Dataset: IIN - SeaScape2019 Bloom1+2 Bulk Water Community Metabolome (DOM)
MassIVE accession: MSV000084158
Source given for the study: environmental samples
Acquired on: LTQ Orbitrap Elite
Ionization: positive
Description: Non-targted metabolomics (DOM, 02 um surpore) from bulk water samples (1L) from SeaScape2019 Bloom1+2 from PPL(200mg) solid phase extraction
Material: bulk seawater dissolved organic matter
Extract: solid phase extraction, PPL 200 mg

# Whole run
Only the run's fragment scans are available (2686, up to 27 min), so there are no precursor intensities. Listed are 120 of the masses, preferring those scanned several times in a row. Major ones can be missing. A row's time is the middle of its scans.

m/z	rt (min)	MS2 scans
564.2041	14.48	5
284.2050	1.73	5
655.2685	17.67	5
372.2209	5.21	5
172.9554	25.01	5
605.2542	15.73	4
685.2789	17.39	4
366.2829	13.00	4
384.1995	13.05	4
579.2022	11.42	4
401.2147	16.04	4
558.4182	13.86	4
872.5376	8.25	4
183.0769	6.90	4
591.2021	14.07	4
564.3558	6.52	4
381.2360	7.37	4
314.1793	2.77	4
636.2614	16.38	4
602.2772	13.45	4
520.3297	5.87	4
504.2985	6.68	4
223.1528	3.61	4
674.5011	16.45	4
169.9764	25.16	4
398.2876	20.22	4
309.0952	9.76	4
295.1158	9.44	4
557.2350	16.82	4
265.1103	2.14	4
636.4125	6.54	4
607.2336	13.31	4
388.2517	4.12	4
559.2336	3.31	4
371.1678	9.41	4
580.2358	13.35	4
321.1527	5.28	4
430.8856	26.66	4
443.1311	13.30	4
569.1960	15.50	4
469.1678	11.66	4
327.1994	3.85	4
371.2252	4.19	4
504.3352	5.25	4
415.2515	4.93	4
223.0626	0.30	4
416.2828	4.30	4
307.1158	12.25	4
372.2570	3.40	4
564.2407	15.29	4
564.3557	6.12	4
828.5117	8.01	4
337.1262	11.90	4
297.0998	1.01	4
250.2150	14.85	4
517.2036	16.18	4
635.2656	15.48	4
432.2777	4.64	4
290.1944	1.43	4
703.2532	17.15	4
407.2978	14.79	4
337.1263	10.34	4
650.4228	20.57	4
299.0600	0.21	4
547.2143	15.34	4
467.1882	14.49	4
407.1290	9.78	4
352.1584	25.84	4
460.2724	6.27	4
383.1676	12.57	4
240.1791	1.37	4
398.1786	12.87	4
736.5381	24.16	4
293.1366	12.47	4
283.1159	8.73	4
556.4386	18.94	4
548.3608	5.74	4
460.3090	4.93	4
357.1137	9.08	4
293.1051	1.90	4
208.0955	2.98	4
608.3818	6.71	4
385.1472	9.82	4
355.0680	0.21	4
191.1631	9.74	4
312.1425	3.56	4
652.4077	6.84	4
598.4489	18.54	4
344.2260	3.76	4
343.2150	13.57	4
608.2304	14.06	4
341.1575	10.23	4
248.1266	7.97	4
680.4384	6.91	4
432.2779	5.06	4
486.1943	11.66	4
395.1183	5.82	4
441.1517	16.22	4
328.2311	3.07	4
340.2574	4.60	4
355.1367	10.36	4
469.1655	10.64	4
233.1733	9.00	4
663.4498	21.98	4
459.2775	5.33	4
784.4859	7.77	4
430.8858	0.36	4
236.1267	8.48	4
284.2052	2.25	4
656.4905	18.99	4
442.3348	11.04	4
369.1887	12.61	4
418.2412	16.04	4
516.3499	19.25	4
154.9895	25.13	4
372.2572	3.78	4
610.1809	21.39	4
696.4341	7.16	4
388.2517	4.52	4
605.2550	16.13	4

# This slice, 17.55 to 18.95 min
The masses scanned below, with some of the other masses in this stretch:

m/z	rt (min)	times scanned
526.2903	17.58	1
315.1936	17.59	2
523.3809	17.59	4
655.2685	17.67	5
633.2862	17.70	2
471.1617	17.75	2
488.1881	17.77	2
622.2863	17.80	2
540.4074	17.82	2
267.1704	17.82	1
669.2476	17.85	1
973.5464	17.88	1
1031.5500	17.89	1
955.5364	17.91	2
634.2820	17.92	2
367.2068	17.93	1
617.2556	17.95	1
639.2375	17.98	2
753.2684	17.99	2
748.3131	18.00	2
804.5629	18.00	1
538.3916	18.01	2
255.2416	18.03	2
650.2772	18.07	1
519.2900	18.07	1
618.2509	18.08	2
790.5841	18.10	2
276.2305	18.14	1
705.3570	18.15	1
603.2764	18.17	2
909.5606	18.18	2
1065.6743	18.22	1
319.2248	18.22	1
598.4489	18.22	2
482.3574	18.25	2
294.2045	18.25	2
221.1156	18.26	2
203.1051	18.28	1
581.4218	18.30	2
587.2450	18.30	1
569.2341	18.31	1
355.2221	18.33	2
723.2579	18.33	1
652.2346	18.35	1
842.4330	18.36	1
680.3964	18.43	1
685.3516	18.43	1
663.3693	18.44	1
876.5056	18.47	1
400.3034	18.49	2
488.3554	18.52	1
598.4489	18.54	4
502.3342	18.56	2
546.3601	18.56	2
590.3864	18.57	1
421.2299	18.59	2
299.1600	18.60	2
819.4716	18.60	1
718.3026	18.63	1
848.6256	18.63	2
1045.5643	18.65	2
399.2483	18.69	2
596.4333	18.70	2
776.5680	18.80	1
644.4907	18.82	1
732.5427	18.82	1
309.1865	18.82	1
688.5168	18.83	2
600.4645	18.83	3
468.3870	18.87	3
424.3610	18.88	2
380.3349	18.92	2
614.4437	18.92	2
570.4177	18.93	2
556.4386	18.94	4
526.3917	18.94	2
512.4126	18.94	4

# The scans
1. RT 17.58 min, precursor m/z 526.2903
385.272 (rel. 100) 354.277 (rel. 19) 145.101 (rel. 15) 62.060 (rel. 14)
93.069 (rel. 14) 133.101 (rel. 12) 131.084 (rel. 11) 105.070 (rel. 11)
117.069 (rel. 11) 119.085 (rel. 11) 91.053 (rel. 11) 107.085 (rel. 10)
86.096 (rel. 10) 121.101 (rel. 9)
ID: Fragments are those of a lysophosphatidylethanolamine. Mass fits LPE 22:6, C27H44NO7P, as [M+H]+. The chain is known only by its carbons and double bonds.
Peak assignments:
- 62.060 = C2H8NO+
- 91.053 = C7H7+
- 93.069 = C7H9+
- 105.070 = C8H9+
- 107.085 = C8H11+
- 117.069 = C9H9+
- 119.085 = C9H11+
- 121.101 = C9H13+
- 131.084 = C10H11+
- 133.101 = C10H13+
- 145.101 = C11H13+
- 385.272 = C25H37O3+

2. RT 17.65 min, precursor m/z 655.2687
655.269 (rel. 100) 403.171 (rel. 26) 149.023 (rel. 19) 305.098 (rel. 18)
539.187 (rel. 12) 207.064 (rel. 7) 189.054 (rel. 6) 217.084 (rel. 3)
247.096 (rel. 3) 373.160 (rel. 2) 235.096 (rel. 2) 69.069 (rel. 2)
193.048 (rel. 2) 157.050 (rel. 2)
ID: Likely formula C33H44O12 ([M+Na]+, ion C33H44NaO12+). Confidence 0.91.
Peak assignments:
- 69.069 = C5H9+
- 149.023 = C8H5O3+
- 157.050 = C7H9O4+
- 189.054 = C11H9O3+
- 193.048 = C10H9O4+
- 207.064 = C11H11O4+
- 235.096 = C13H15O4+
- 247.096 = C14H15O4+
- 305.098 = C14H18NaO6+
- 373.160 = C19H26NaO6+
- 403.171 = C20H28NaO7+
- 539.187 = C27H32NaO10+
- 655.269 = C33H44NaO12+ precursor

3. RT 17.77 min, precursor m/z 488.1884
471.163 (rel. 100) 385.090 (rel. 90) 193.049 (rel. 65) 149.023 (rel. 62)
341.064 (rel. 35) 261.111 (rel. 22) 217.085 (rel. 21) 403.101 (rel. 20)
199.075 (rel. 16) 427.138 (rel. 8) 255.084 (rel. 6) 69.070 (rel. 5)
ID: Likely formula C25H26O9 ([M+NH4]+, ion C25H30NO9+). Confidence 0.95.
Peak assignments:
- 69.070 = C5H9+
- 149.023 = C8H5O3+
- 193.049 = C10H9O4+
- 199.075 = C13H11O2+
- 217.085 = C13H13O3+
- 255.084 = C12H15O6+
- 261.111 = C15H17O4+
- 341.064 = C18H13O7+
- 385.090 = C20H17O8+
- 403.101 = C20H19O9+
- 427.138 = C23H23O8+
- 471.163 = C25H27O9+

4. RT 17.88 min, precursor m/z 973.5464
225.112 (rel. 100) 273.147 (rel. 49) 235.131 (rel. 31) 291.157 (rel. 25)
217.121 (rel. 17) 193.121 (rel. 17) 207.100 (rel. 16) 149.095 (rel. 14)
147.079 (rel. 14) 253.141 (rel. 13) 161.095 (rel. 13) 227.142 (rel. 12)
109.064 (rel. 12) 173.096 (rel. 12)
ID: Low-mass fragments fit 147.079 C10H11O+.

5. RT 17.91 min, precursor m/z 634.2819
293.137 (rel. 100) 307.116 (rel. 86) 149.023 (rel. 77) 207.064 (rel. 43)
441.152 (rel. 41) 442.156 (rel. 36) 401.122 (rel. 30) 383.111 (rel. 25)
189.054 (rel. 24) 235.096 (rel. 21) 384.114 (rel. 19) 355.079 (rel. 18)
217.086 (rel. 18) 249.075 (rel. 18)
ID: Likely formula C32H40O12 ([M+NH4]+, ion C32H44NO12+). Confidence 0.96.
Peak assignments:
- 149.023 = C8H5O3+
- 189.054 = C11H9O3+
- 207.064 = C11H11O4+
- 235.096 = C13H15O4+
- 249.075 = C13H13O5+
- 293.137 = C16H21O5+
- 307.116 = C16H19O6+
- 355.079 = C19H15O7+
- 383.111 = C21H19O7+
- 401.122 = C21H21O8+
- 441.152 = C24H25O8+

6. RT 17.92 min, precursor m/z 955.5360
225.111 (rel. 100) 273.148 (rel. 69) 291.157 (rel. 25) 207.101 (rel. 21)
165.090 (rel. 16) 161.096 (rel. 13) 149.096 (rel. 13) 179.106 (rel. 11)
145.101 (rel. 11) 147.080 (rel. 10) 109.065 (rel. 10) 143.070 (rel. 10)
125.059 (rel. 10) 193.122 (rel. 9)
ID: Low-mass fragments fit 165.090 C10H13O2+, 149.096 C10H13O+, 145.101 C11H13+, 143.070 C7H11O3+, 125.059 C7H9O2+, 109.065 C7H9O+.

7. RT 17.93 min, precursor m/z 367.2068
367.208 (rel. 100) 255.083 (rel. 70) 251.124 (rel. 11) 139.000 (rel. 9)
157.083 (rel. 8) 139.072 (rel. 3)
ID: Likely formula C18H32O6 ([M+Na]+, ion C18H32NaO6+). Confidence 1.00. Class: Fatty Acyls.
Peak assignments:
- 139.000 = C4H4NaO4+
- 139.072 = C6H12NaO2+
- 157.083 = C6H14NaO3+
- 251.124 = C12H20NaO4+
- 255.083 = C10H16NaO6+
- 367.208 = C18H32NaO6+ precursor

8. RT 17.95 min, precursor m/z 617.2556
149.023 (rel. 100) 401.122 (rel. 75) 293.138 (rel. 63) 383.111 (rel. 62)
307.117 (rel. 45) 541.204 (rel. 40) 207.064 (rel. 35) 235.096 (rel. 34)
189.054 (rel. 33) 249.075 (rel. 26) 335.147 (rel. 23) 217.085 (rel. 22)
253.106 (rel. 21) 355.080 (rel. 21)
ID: Elutes with scan 5, and together they fit one molecule, C32H40O12, as [M+NH4]+ there and [M+H]+ here. The ion is then C32H41O12+.
Peak assignments:
- 149.023 = C8H5O3+
- 189.054 = C11H9O3+
- 207.064 = C11H11O4+
- 217.085 = C13H13O3+
- 235.096 = C13H15O4+
- 249.075 = C13H13O5+
- 253.106 = C13H17O5+
- 293.138 = C16H21O5+
- 307.117 = C16H19O6+
- 335.147 = C18H23O6+
- 355.080 = C19H15O7+
- 383.111 = C21H19O7+
- 401.122 = C21H21O8+
- 541.204 = C29H33O10+

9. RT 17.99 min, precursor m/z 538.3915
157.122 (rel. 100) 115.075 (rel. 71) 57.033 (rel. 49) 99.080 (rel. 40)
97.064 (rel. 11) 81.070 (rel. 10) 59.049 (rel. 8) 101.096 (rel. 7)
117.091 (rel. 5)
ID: Likely formula C27H52O9 ([M+NH4]+, ion C27H56NO9+). Confidence 0.93. Class: Organooxygen compounds.
Peak assignments:
- 57.033 = C3H5O+
- 59.049 = C3H7O+
- 81.070 = C6H9+
- 97.064 = C6H9O+
- 99.080 = C6H11O+
- 101.096 = C6H13O+
- 115.075 = C6H11O2+
- 117.091 = C6H13O2+
- 157.122 = C9H17O2+

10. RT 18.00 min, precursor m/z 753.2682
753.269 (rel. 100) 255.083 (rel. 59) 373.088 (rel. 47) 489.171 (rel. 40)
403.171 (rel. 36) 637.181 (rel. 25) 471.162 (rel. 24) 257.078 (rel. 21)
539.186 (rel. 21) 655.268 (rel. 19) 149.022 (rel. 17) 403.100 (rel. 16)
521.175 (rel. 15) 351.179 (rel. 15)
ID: Likely formula C37H46O15 ([M+Na]+, ion C37H46NaO15+). Confidence 0.82.
Peak assignments:
- 149.022 = C8H5O3+
- 255.083 = C10H16NaO6+
- 257.078 = C13H14NaO4+
- 351.179 = C19H27O6+
- 373.088 = C17H18NaO8+
- 403.100 = C20H19O9+
- 403.171 = C20H28NaO7+
- 471.162 = C23H28NaO9+
- 489.171 = C23H30NaO10+
- 521.175 = C27H30NaO9+
- 539.186 = C27H32NaO10+
- 655.268 = C33H44NaO12+
- 753.269 = C37H46NaO15+ precursor

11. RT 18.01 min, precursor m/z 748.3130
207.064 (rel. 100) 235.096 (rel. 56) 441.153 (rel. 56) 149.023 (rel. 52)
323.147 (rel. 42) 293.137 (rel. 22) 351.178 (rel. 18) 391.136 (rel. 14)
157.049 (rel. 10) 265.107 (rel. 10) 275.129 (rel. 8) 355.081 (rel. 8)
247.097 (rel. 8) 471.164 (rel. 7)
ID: Elutes with scan 10, and the two masses fit one molecule, C37H46O15, as [M+Na]+ there and [M+NH4]+ here. So this ion is probably C37H50NO15+.
Peak assignments:
- 149.023 = C8H5O3+
- 157.049 = C7H9O4+
- 207.064 = C11H11O4+
- 235.096 = C13H15O4+
- 265.107 = C14H17O5+
- 293.137 = C16H21O5+
- 323.147 = C17H23O6+
- 351.178 = C19H27O6+
- 355.081 = C19H15O7+
- 391.136 = C20H23O8+
- 441.153 = C24H25O8+
- 471.164 = C25H27O9+

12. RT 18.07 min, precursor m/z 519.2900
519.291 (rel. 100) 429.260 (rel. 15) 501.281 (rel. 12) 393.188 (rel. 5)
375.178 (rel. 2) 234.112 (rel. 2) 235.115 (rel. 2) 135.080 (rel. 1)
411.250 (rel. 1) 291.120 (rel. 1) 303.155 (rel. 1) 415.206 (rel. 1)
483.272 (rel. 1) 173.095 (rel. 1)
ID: Likely formula C27H44O8 ([M+Na]+, ion C27H44NaO8+). Confidence 0.98.
Peak assignments:
- 135.080 = C9H11O+
- 173.095 = C12H13O+
- 291.120 = C14H20NaO5+
- 303.155 = C16H24NaO4+
- 393.188 = C19H30NaO7+
- 411.250 = C24H36NaO4+
- 429.260 = C24H38NaO5+
- 501.281 = C27H42NaO7+
- 519.291 = C27H44NaO8+ precursor

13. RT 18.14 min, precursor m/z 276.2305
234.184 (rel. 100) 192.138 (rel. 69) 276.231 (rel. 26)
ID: Likely formula C18H29NO ([M+H]+, ion C18H30NO+). Confidence 0.99.
Peak assignments:
- 192.138 = C12H18NO+
- 234.184 = C15H24NO+
- 276.231 = C18H30NO+ precursor
Chance of each structure for C18H29NO [M+H]+:
- N-[2,6-di(propan-2-yl)phenyl]hexanamide, CCCCCC(=O)Nc1c(C(C)C)cccc1C(C)C (0.43)
- N-(4-propan-2-ylphenyl)nonanamide, CCCCCCCCC(=O)Nc1ccc(C(C)C)cc1 (0.07)
- other (0.50)

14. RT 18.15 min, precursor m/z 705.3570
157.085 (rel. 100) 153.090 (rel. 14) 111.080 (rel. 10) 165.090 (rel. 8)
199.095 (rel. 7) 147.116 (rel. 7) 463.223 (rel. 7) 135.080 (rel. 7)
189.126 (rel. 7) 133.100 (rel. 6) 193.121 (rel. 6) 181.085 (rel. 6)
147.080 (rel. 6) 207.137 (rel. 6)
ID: Low-mass fragments fit 157.085 C8H13O3+, 147.116 C11H15+, 135.080 C9H11O+, 133.100 C10H13+, 111.080 C7H11O+.

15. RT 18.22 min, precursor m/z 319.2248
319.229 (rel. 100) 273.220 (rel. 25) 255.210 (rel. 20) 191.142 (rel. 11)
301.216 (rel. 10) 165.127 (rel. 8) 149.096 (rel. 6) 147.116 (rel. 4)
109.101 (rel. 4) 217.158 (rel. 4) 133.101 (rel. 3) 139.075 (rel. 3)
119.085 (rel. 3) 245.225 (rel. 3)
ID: Level 3: C20H30O3 | [M+H]+ | Steviol or isomer | C12CCC34CC(=C)C(O)(CCC3C1(C)CCCC2(C)C(=O)O)C4. Class: Lipids and lipid-like molecules / Prenol lipids.
Peak assignments:
- 109.101 = C8H13+
- 119.085 = C9H11+
- 133.101 = C10H13+
- 147.116 = C11H15+
- 165.127 = C11H17O+
- 191.142 = C13H19O+
- 255.210 = C19H27+
- 273.220 = C19H29O+
- 301.216 = C20H29O2+
- 319.229 = C20H31O3+ precursor

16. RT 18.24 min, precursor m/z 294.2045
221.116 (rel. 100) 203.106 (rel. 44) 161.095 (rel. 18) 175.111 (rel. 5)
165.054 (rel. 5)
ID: The ion is C17H28NO3+. Confidence 1.00. Class: Benzene and substituted derivatives.
Peak assignments:
- 161.095 = C11H13O+
- 165.054 = C9H9O3+
- 175.111 = C12H15O+
- 221.116 = C13H17O3+

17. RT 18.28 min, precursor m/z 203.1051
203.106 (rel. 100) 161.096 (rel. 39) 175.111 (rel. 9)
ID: The ion is C13H15O2+. Confidence 1.00.
Peak assignments:
- 161.096 = C11H13O+
- 175.111 = C12H15O+
- 203.106 = C13H15O2+ precursor

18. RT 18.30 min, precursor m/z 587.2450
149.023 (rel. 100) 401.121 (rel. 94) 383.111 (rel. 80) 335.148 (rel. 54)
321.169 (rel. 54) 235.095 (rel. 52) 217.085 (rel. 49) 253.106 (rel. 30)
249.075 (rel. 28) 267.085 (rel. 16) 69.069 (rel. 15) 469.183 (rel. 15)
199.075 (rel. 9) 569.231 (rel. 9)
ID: Best ion formula, uncertain: C31H39O11+. Confidence 0.82.
Peak assignments:
- 69.069 = C5H9+
- 149.023 = C8H5O3+
- 199.075 = C13H11O2+
- 217.085 = C13H13O3+
- 235.095 = C13H15O4+
- 249.075 = C13H13O5+
- 253.106 = C13H17O5+
- 267.085 = C13H15O6+
- 321.169 = C18H25O5+
- 335.148 = C18H23O6+
- 383.111 = C21H19O7+
- 401.121 = C21H21O8+
- 469.183 = C26H29O8+

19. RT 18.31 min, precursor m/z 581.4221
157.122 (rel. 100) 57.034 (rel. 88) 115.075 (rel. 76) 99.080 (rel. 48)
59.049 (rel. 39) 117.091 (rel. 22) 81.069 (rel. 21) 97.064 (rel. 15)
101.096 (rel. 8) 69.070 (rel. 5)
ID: The ion is C30H61O10+. Confidence 0.96. Class: Organooxygen compounds.
Peak assignments:
- 57.034 = C3H5O+
- 59.049 = C3H7O+
- 69.070 = C5H9+
- 81.069 = C6H9+
- 97.064 = C6H9O+
- 99.080 = C6H11O+
- 101.096 = C6H13O+
- 115.075 = C6H11O2+
- 117.091 = C6H13O2+
- 157.122 = C9H17O2+

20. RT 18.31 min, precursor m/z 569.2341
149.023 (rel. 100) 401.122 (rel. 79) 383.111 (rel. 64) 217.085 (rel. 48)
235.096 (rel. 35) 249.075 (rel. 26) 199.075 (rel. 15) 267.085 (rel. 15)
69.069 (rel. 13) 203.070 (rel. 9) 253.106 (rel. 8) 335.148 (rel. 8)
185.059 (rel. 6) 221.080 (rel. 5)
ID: Best ion formula, uncertain: C31H37O10+. Confidence 0.64.
Peak assignments:
- 69.069 = C5H9+
- 149.023 = C8H5O3+
- 185.059 = C12H9O2+
- 199.075 = C13H11O2+
- 203.070 = C12H11O3+
- 217.085 = C13H13O3+
- 221.080 = C12H13O4+
- 235.096 = C13H15O4+
- 249.075 = C13H13O5+
- 253.106 = C13H17O5+
- 267.085 = C13H15O6+
- 335.148 = C18H23O6+
- 383.111 = C21H19O7+
- 401.122 = C21H21O8+

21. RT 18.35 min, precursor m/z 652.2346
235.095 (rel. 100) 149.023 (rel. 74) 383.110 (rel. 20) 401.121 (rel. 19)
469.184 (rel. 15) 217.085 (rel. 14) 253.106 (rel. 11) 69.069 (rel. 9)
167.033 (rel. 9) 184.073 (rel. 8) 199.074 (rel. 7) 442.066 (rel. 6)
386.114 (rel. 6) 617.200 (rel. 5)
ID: Likely formula C34H34O12 ([M+NH4]+, ion C34H38NO12+). Confidence 0.98. Class: Carboxylic acids and derivatives.
Peak assignments:
- 69.069 = C5H9+
- 149.023 = C8H5O3+
- 167.033 = C8H7O4+
- 199.074 = C13H11O2+
- 217.085 = C13H13O3+
- 235.095 = C13H15O4+
- 253.106 = C13H17O5+
- 401.121 = C21H21O8+
- 469.184 = C26H29O8+
- 617.200 = C34H33O11+

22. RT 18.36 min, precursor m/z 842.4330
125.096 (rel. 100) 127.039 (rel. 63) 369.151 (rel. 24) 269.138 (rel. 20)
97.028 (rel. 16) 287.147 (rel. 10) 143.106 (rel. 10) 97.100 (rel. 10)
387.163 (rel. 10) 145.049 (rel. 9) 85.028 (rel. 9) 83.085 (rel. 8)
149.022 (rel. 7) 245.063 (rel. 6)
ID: Low-mass fragments fit 149.022 C8H5O3+, 145.049 C6H9O4+, 143.106 C8H15O2+, 127.039 C6H7O3+, 125.096 C8H13O+, 97.100 C7H13+, 97.028 C5H5O2+, 85.028 C4H5O2+, 83.085 C6H11+.

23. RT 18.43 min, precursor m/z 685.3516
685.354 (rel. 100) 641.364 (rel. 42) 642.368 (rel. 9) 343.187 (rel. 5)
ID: Likely formula C36H54O11 ([M+Na]+, ion C36H54NaO11+). Confidence 0.93.
Peak assignments:
- 343.187 = C19H28NaO4+
- 641.364 = C35H54NaO9+
- 685.354 = C36H54NaO11+ precursor

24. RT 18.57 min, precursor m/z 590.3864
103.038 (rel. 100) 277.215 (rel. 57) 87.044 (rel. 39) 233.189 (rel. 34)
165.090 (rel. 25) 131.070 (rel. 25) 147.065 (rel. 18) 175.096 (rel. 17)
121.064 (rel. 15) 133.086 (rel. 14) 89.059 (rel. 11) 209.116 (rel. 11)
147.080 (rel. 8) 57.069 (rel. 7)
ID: Likely formula C30H52O10 ([M+NH4]+, ion C30H56NO10+). Confidence 0.99. Class: Benzene and substituted derivatives.
Peak assignments:
- 57.069 = C4H9+
- 87.044 = C4H7O2+
- 89.059 = C4H9O2+
- 103.038 = C4H7O3+
- 121.064 = C8H9O+
- 131.070 = C6H11O3+
- 133.086 = C6H13O3+
- 147.065 = C6H11O4+
- 147.080 = C10H11O+
- 165.090 = C10H13O2+
- 175.096 = C8H15O4+
- 209.116 = C12H17O3+
- 233.189 = C16H25O+
- 277.215 = C18H29O2+
Chance of each structure for C30H52O10 [M+NH4]+:
- CC(C)(C)CC(C)(C)c1ccc(OCCOCCOCCOCCOCCOCCOCCOCC(=O)O)cc1 (in silico) (0.18)
- CCCCCCCCc1ccc(OCCOCCOCCOCCOCCOCCOCCOCC(=O)O)cc1 (0.07)
- other (0.75)

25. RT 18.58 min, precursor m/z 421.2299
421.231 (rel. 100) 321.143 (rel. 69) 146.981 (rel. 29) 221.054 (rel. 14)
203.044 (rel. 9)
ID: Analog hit: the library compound | CCCCOCCOP(=O)(OCCOCCCC)OCCOCCC(C)O | [M+Na]+ | delta -15.9949 | -O. Likely C18H39O7P, observed as [M+Na]+. Suggests one oxygen fewer (a deoxy form). The scaffold is a hypothesis.
Peak assignments:
- 146.981 = C2H5NaO4P+
- 203.044 = C6H13NaO4P+
- 221.054 = C6H15NaO5P+
- 321.143 = C12H27NaO6P+
- 421.231 = C18H39NaO7P+ precursor

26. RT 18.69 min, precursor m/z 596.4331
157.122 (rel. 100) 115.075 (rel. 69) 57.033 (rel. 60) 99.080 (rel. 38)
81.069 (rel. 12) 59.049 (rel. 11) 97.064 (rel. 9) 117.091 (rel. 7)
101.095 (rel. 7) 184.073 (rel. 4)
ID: Likely formula C30H58O10 ([M+NH4]+, ion C30H62NO10+). Confidence 0.97. Class: Organooxygen compounds.
Peak assignments:
- 57.033 = C3H5O+
- 59.049 = C3H7O+
- 81.069 = C6H9+
- 97.064 = C6H9O+
- 99.080 = C6H11O+
- 101.095 = C6H13O+
- 115.075 = C6H11O2+
- 117.091 = C6H13O2+
- 157.122 = C9H17O2+
Chance of each structure for C30H58O10 [M+NH4]+:
- C=CCOCC(C)OCC(C)OCC(C)OCC(C)OCC(C)OCC(C)OCC(C)OCC(C)OCC1CO1 (in silico) (0.18)
- other (0.82)

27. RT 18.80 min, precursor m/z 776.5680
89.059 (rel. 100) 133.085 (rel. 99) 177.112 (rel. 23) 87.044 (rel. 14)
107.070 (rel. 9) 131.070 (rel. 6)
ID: Best ion formula, uncertain: C38H82NO14+. Confidence 0.50. Class: Organooxygen compounds.
Peak assignments:
- 87.044 = C4H7O2+
- 89.059 = C4H9O2+
- 107.070 = C4H11O3+
- 131.070 = C6H11O3+
- 133.085 = C6H13O3+
- 177.112 = C8H17O4+
Chance of each structure for C38H78O14 [M+NH4]+:
- CCCCCCCCCCCCOCCOCCOCCOCCOCCOCCOCCOCCOCCOCCOCCOCCOCCO (0.42)
- other (0.58)

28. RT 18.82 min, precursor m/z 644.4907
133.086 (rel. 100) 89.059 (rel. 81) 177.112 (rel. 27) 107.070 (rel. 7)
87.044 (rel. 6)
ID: Likely formula C32H66O11 ([M+NH4]+, ion C32H70NO11+). Confidence 0.89. Class: Organooxygen compounds.
Peak assignments:
- 87.044 = C4H7O2+
- 89.059 = C4H9O2+
- 107.070 = C4H11O3+
- 133.086 = C6H13O3+
- 177.112 = C8H17O4+
Chance of each structure for C32H66O11 [M+NH4]+:
- CCCCCCCCCCCCOCCOCCOCCOCCOCCOCCOCCOCCOCCOCCO (0.37)
- CC(C)CC(C)CC(CC(C)C)OCCOCCOCCOCCOCCOCCOCCOCCOCCOCCO (0.06)
- CCCCCCCCCCC(C)OCCOCCOCCOCCOCCOCCOCCOCCOCCOCCO (in silico) (0.04)
- other (0.53)

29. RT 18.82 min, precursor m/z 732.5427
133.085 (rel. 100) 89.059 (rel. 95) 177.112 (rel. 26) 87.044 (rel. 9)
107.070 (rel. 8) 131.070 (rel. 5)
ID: Likely formula C36H74O13 ([M+NH4]+, ion C36H78NO13+). Confidence 0.78. Class: Organooxygen compounds.
Peak assignments:
- 87.044 = C4H7O2+
- 89.059 = C4H9O2+
- 107.070 = C4H11O3+
- 131.070 = C6H11O3+
- 133.085 = C6H13O3+
- 177.112 = C8H17O4+
Chance of each structure for C36H74O13 [M+NH4]+:
- CCCCCCCCCCCCOCCOCCOCCOCCOCCOCCOCCOCCOCCOCCOCCOCCO (0.50)
- other (0.50)

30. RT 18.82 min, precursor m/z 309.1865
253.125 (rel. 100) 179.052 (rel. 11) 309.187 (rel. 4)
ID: Best ion formula, uncertain: C18H29O2S+. Confidence 0.68.
Peak assignments:
- 179.052 = C10H11OS+
- 253.125 = C14H21O2S+
- 309.187 = C18H29O2S+ precursor

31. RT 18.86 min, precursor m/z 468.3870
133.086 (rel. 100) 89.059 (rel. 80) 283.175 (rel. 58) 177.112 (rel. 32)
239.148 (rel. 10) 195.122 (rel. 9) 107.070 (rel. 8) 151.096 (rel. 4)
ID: Likely formula C24H50O7 ([M+NH4]+, ion C24H54NO7+). Confidence 0.84. Class: Organooxygen compounds.
Peak assignments:
- 107.070 = C4H11O3+
- 151.096 = C6H15O4+
- 195.122 = C8H19O5+
- 239.148 = C10H23O6+
- 283.175 = C12H27O7+
Chance of each structure for C24H50O7 [M+NH4]+:
- Hexaethylene glycol monododecyl ether, CCCCCCCCCCCCOCCOCCOCCOCCOCCOCCO (0.38)
- CCCCCCCCCCC(C)OCCOCCOCCOCCOCCOCCO (in silico) (0.05)
- other (0.57)

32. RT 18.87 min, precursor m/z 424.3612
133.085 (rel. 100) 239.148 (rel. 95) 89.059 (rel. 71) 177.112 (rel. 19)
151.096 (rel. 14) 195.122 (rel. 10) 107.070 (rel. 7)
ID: Likely Laureth-5, CCCCCCCCCCCCOCCOCCOCCOCCOCCO or a close isomer (C22H46O6, [M+NH4]+). Confidence 0.77. Class: Organooxygen compounds.
Peak assignments:
- 107.070 = C4H11O3+
- 151.096 = C6H15O4+
- 195.122 = C8H19O5+
- 239.148 = C10H23O6+
Chance of each structure for C22H46O6 [M+NH4]+:
- Laureth-5, CCCCCCCCCCCCOCCOCCOCCOCCOCCO (0.49)
- CCCCCCCCCCC(C)OCCOCCOCCOCCOCCO (0.17)
- CCCCCCCCCC(CC)OCCOCCOCCOCCOCCO (0.09)
- CCCCCCCC(CCCC)OCCOCCOCCOCCOCCO (0.04)
- other (0.21)

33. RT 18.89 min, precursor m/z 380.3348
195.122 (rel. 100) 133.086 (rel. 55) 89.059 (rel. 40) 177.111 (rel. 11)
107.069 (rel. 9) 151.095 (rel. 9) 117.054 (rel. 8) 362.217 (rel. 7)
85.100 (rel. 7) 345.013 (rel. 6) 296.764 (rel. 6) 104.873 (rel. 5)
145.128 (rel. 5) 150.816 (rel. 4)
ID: [M+NH4]+ of C20H42O5; a weak lead is 3,6,9,12-Tetraoxatetracosan-1-ol, CCCCCCCCCCCCOCCOCCOCCOCCO or something close to it. Confidence 0.67. Class: Organooxygen compounds.
Peak assignments:
- 85.100 = C6H13+
- 107.069 = C4H11O3+
- 117.054 = C5H9O3+
- 151.095 = C6H15O4+
- 195.122 = C8H19O5+

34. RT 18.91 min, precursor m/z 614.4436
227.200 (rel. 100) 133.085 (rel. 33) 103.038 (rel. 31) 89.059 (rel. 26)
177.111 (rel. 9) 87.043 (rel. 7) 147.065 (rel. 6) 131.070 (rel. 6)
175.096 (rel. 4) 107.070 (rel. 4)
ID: [M+NH4]+ of C30H60O11; a weak lead is CCCCCCCCCCCC(=O)OCCOCCOCCOCCOCCOCCOCCOCCOCCO or something close to it. Confidence 0.70. Class: Fatty Acyls.
Peak assignments:
- 87.043 = C4H7O2+
- 89.059 = C4H9O2+
- 103.038 = C4H7O3+
- 107.070 = C4H11O3+
- 131.070 = C6H11O3+
- 133.085 = C6H13O3+
- 147.065 = C6H11O4+
- 175.096 = C8H15O4+
- 177.111 = C8H17O4+
- 227.200 = C14H27O2+

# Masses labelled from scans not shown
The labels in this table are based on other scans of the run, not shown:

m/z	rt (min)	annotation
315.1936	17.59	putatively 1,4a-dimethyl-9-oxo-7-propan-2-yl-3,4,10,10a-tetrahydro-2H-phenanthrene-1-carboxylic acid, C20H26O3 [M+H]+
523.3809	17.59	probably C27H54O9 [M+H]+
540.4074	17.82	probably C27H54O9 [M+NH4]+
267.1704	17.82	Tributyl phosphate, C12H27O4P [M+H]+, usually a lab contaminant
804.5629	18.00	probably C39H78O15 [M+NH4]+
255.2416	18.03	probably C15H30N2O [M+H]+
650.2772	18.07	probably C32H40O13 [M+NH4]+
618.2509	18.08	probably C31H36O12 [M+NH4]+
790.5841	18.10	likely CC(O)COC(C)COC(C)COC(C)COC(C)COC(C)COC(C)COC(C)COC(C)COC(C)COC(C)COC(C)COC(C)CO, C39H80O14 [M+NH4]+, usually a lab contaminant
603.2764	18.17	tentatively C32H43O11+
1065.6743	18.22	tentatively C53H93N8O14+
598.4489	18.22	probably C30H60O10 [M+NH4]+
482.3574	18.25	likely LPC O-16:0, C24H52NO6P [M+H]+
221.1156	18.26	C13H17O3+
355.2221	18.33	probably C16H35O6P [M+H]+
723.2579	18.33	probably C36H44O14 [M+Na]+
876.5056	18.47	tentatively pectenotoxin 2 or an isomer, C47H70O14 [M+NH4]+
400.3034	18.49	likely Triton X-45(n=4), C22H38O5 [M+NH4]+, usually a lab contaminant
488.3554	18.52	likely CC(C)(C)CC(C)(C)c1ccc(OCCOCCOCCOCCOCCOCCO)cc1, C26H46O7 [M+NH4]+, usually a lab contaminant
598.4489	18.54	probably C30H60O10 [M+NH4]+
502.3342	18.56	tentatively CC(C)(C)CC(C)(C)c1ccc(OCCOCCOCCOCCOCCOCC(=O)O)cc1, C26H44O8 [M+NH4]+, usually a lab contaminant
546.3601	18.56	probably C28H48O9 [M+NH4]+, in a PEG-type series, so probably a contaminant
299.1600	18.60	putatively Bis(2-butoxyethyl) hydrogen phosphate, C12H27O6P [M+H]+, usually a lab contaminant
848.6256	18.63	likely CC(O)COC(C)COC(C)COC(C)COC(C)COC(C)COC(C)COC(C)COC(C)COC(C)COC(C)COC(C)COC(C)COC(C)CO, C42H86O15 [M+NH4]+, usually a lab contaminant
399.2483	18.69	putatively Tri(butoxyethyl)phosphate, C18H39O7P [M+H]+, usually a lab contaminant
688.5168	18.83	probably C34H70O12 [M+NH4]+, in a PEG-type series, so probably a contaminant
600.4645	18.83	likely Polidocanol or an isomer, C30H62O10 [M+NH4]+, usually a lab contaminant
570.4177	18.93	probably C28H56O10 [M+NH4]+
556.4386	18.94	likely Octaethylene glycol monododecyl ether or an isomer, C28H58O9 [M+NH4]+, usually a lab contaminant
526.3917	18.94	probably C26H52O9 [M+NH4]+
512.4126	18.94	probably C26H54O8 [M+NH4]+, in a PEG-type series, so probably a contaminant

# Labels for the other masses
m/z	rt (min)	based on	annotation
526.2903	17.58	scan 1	LPE 22:6, C27H44NO7P [M+H]+
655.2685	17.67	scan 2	probably C33H44O12 [M+Na]+
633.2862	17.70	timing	probably [M+H]+ of the molecule that gives 655.2685 (C33H44O12)
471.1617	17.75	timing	probably [M+H]+ of the molecule that gives 488.1881 (C25H26O9)
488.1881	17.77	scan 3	probably C25H26O9 [M+NH4]+
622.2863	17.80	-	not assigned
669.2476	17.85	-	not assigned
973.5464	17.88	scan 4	not assigned
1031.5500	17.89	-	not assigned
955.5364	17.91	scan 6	not assigned
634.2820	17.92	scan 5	probably C32H40O12 [M+NH4]+
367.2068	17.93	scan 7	probably C18H32O6 [M+Na]+
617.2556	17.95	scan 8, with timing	probably [M+H]+ of the molecule that gives 634.2820 (C32H40O12)
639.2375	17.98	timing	probably [M+Na]+ of the molecule that gives 634.2820 (C32H40O12)
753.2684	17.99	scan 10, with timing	probably [M+Na]+ of the molecule that gives 748.3131 (C37H46O15)
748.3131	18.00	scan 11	probably C37H46O15 [M+NH4]+
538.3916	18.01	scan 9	probably C27H52O9 [M+NH4]+
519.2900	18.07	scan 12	probably C27H44O8 [M+Na]+
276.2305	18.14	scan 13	probably C18H29NO [M+H]+
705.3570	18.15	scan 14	not assigned
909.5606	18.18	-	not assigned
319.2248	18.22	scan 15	tentatively Steviol or an isomer, C20H30O3 [M+H]+
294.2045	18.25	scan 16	C17H28NO3+
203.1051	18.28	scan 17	C13H15O2+
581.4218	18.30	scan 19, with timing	probably [M+H]+ of the molecule that gives 598.4489 (C30H60O10)
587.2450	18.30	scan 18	tentatively C31H39O11+
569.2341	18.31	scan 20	tentatively C31H37O10+
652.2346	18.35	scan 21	probably C34H34O12 [M+NH4]+
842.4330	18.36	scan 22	not assigned
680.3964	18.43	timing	probably [M+NH4]+ of the molecule that gives 685.3516 (C36H54O11)
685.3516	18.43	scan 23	probably C36H54O11 [M+Na]+
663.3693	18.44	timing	probably [M+H]+ of the molecule that gives 685.3516 (C36H54O11)
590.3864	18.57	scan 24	probably C30H52O10 [M+NH4]+, in a PEG-type series, so probably a contaminant
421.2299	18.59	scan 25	probably C18H39O7P [M+Na]+
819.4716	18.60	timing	probably [2M+Na]+ of the molecule that gives 421.2299 (C18H39O7P)
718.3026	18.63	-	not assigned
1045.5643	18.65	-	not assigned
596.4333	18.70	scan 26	probably C30H58O10 [M+NH4]+
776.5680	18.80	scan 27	tentatively C38H82NO14+, in a PEG-type series, so probably a contaminant
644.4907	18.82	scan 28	probably C32H66O11 [M+NH4]+, in a PEG-type series, so probably a contaminant
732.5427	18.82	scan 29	probably C36H74O13 [M+NH4]+, in a PEG-type series, so probably a contaminant
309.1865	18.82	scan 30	tentatively C18H29O2S+
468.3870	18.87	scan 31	probably C24H50O7 [M+NH4]+, in a PEG-type series, so probably a contaminant
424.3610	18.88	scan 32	likely Laureth-5 or an isomer, C22H46O6 [M+NH4]+, usually a lab contaminant
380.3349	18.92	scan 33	tentatively 3,6,9,12-Tetraoxatetracosan-1-ol or an isomer, C20H42O5 [M+NH4]+, usually a lab contaminant
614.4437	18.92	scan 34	tentatively CCCCCCCCCCCC(=O)OCCOCCOCCOCCOCCOCCOCCOCCOCCO or an isomer, C30H60O11 [M+NH4]+, usually a lab contaminant

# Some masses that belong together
- At 17.67 min, 2 masses probably come from one molecule, C33H44O12: 655.2685 [M+Na]+ and 633.2862 [M+H]+.
- At 17.77 min, 2 masses probably come from one molecule, C25H26O9: 488.1881 [M+NH4]+ and 471.1617 [M+H]+.
- At 17.92 min, 3 masses probably come from one molecule, C32H40O12: 634.2820 [M+NH4]+, 617.2556 [M+H]+ and 639.2375 [M+Na]+.
- At 18.00 min, 2 masses probably come from one molecule, C37H46O15: 748.3131 [M+NH4]+ and 753.2684 [M+Na]+.
- At 18.22 min, 2 masses probably come from one molecule, C30H60O10: 598.4489 [M+NH4]+ and 581.4218 [M+H]+.
- At 18.43 min, 3 masses probably come from one molecule, C36H54O11: 685.3516 [M+Na]+, 663.3693 [M+H]+ and 680.3964 [M+NH4]+.
- At 18.59 min, 2 masses probably come from one molecule, C18H39O7P: 421.2299 [M+Na]+ and 819.4716 [2M+Na]+.